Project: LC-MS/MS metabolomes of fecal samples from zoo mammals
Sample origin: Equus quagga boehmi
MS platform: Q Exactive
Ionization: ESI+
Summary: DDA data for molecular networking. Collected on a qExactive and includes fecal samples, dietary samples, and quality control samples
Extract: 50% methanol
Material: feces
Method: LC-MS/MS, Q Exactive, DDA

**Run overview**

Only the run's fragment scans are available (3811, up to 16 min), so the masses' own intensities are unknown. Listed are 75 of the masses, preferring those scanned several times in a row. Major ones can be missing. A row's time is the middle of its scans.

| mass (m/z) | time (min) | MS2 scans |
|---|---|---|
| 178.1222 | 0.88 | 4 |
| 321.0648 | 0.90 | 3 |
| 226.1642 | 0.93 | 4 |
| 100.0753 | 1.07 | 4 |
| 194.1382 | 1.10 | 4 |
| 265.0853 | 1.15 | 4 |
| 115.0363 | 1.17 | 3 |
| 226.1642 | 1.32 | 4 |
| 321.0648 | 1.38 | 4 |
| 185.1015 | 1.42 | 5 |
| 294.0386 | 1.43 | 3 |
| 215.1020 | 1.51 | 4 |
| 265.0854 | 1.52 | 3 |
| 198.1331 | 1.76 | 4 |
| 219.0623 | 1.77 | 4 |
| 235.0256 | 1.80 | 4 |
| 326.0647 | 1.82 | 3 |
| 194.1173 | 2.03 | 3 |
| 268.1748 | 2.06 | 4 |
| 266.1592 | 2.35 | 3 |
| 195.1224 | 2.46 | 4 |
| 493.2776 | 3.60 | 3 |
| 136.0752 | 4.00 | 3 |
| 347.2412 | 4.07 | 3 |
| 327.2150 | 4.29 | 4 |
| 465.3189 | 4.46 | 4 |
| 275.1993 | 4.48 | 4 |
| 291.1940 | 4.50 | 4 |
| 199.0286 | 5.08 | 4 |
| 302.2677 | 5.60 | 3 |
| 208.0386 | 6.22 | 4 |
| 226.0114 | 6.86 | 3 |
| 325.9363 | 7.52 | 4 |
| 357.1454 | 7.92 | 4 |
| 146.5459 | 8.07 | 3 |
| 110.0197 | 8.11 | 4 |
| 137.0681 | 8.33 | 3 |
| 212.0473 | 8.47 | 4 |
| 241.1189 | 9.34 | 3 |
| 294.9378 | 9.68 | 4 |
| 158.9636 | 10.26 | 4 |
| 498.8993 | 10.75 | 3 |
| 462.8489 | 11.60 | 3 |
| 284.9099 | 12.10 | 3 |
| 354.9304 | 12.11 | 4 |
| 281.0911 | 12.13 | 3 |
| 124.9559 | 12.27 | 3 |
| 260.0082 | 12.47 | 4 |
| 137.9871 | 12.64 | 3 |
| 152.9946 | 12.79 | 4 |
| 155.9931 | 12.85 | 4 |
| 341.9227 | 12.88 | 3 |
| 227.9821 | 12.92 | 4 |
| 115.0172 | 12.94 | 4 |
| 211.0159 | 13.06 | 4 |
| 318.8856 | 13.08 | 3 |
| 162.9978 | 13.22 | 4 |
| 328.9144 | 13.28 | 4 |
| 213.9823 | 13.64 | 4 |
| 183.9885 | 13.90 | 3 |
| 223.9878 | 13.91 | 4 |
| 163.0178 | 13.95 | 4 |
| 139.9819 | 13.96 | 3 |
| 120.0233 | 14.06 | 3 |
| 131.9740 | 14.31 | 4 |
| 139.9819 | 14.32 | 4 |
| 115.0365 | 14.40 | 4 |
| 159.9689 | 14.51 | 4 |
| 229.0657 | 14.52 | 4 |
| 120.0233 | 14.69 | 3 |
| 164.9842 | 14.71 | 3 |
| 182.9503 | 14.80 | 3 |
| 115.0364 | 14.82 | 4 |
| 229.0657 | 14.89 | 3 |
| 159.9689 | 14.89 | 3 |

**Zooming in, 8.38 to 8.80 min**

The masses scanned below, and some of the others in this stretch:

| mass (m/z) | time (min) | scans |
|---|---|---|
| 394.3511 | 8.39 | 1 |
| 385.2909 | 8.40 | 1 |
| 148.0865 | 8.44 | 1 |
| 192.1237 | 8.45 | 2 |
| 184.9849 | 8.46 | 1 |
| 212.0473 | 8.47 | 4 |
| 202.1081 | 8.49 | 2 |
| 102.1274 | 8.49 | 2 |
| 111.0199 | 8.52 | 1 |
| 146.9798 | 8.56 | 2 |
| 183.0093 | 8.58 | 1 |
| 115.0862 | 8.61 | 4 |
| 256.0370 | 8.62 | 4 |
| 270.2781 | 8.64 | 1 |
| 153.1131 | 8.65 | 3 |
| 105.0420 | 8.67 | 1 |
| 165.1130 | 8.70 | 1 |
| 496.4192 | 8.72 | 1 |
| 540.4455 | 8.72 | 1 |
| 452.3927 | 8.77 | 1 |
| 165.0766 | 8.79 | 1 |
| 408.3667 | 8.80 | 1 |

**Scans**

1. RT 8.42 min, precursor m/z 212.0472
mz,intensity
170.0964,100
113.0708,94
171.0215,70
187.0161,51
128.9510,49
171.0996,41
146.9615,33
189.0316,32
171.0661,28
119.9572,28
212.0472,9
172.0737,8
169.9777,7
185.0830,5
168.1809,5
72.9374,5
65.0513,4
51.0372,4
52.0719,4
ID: Reads as iron adduct ion (FeC7H14N3O+). This scan alone may not settle the call. Estimated probability 0.92.

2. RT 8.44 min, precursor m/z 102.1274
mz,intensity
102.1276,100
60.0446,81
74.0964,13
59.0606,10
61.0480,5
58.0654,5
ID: The ion is C6H16N+.

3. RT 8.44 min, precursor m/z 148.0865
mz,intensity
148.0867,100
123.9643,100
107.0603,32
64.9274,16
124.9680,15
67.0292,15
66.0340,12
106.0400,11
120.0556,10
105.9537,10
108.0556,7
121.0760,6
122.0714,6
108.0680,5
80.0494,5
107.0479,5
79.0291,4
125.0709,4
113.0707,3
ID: Tentative composition C8H10N3+.

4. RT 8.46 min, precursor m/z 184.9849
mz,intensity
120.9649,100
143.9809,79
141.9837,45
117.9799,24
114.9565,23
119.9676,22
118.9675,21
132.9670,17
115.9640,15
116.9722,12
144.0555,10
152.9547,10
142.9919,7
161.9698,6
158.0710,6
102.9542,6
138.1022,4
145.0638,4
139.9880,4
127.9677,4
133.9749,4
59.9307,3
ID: Reads as inorganic or metal-containing ion. Estimated probability 0.80.

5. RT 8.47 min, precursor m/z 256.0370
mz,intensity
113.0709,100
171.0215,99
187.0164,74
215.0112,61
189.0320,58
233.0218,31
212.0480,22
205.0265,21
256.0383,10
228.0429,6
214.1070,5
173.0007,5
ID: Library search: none. No confident formula. Neutral losses: CO2 to 212.0480. Small ions: 113.0709 C5H9N2O+.

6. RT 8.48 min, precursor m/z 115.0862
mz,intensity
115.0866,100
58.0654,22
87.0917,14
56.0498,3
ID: [M+H]+ of C5H10N2O; best candidate, uncertain: 1,3-Dimethyl-2-imidazolidinone, CN1CCN(C)C1=O. Estimated probability 0.68.
Peak formulas, by exact mass:
- 115.0866: precursor
- 87.0917: C4H11N2+ loss of CO
- 58.0654: C3H8N+ loss of C2H3NO
- 56.0498: C3H6N+ loss of C2H5NO
Chance of each structure for C5H10N2O [M+H]+:
- 68% 1,3-Dimethyl-2-imidazolidinone, CN1CCN(C)C1=O
- 7% 1-methylpiperazin-2-one, CN1CCNCC1=O
- 25% not listed

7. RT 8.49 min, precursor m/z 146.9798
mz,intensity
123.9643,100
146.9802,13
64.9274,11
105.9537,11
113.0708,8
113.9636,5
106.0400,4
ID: Reads as inorganic or metal-containing ion. Estimated probability 0.80.

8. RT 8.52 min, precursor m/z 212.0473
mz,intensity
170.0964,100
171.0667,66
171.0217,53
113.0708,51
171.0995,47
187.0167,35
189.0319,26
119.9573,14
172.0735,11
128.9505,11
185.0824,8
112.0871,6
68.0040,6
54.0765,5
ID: Reads as iron adduct ion (FeC7H14N3O+). This scan alone may not settle the call. Estimated probability 0.92.

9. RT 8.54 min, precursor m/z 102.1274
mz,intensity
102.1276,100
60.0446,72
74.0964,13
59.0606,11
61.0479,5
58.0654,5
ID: The ion is C6H16N+.

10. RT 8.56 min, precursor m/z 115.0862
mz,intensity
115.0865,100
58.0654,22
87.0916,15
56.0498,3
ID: C5H11N2O+; most likely C5H10N2O as [M+H]+. No structure assigned. Estimated probability 0.90.
Peak formulas, by exact mass:
- 115.0865: precursor
- 87.0916: C4H11N2+ loss of CO
- 58.0654: C3H8N+ loss of C2H3NO
- 56.0498: C3H6N+ loss of C2H5NO
Chance of each structure for C5H10N2O [M+H]+:
- 34% 1,3-Dimethyl-2-imidazolidinone, CN1CCN(C)C1=O
- 7% 1-methylpiperazin-2-one, CN1CCNCC1=O
- 59% not listed

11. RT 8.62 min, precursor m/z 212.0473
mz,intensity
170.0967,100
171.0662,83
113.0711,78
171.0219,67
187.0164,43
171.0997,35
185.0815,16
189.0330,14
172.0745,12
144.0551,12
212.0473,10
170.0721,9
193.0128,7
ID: Reads as iron adduct ion (FeC7H14N3O+). This scan alone may not settle the call. Estimated probability 0.92.

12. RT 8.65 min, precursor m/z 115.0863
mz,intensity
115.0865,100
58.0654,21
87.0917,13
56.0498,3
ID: [M+H]+ of C5H10N2O; best candidate, uncertain: 1,3-Dimethyl-2-imidazolidinone, CN1CCN(C)C1=O. Estimated probability 0.68.
Peak formulas, by exact mass:
- 115.0865: precursor
- 87.0917: C4H11N2+ loss of CO
- 58.0654: C3H8N+ loss of C2H3NO
- 56.0498: C3H6N+ loss of C2H5NO
Chance of each structure for C5H10N2O [M+H]+:
- 68% 1,3-Dimethyl-2-imidazolidinone, CN1CCN(C)C1=O
- 7% 1-methylpiperazin-2-one, CN1CCNCC1=O
- 25% not listed

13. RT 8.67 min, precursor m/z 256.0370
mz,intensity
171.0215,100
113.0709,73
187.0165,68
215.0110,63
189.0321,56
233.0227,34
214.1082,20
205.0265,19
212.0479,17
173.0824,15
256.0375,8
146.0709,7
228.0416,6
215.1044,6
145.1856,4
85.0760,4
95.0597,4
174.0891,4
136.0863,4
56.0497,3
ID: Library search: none. No confident formula. Neutral losses: CO2 to 212.0479. Small ions: 146.0709 C8H8N3+, 113.0709 C5H9N2O+.

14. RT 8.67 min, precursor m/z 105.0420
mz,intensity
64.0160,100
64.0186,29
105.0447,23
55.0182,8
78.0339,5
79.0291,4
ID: Tentative composition C4H6N2Na+. This scan alone may not settle the call. Estimated probability 0.87.
Peak formulas, by exact mass:
- 64.0186: C4H2N+
- 64.0160: C2H3NNa+ loss of C2H3N

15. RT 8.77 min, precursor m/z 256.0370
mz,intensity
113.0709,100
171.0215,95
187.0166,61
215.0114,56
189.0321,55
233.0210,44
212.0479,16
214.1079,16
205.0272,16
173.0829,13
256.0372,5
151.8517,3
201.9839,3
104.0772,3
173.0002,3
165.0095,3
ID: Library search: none. No confident formula. Neutral losses: CO2 to 212.0479. Small ions: 113.0709 C5H9N2O+.

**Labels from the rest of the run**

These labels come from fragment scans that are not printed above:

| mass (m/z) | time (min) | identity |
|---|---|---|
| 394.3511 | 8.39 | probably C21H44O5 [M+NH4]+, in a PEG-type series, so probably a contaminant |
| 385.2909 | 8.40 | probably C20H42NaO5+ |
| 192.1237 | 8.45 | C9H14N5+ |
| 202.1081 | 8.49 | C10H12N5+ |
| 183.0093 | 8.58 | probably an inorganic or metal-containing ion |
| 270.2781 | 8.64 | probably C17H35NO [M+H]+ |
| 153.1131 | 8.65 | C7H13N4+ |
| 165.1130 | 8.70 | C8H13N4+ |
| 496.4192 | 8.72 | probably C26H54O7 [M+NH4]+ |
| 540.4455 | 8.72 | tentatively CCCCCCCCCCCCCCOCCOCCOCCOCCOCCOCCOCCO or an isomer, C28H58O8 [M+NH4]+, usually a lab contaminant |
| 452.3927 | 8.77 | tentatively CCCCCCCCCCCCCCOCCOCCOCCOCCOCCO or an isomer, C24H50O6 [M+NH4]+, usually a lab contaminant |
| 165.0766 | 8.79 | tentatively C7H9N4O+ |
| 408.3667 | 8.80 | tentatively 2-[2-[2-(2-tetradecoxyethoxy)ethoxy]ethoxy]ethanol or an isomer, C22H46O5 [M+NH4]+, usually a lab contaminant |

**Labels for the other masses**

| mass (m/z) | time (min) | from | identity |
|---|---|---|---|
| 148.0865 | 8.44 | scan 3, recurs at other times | tentatively C8H10N3+ (perhaps background, or a peak's tail) |
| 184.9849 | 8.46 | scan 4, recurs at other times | probably an inorganic or metal-containing ion (perhaps background, or a peak's tail) |
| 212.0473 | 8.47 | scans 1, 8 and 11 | probably an iron adduct ion |
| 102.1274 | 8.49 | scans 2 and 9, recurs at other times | probably C6H16N+ (perhaps background, or a peak's tail) |
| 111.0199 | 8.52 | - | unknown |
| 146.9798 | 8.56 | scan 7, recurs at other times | probably an inorganic or metal-containing ion (perhaps background, or a peak's tail) |
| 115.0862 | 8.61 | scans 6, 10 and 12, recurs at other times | tentatively 1,3-Dimethyl-2-imidazolidinone, C5H10N2O [M+H]+ (perhaps background, or a peak's tail) |
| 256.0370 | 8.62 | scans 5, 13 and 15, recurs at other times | unknown (perhaps background, or a peak's tail) |
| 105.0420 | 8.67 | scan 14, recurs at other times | tentatively C4H6N2Na+ (perhaps background, or a peak's tail) |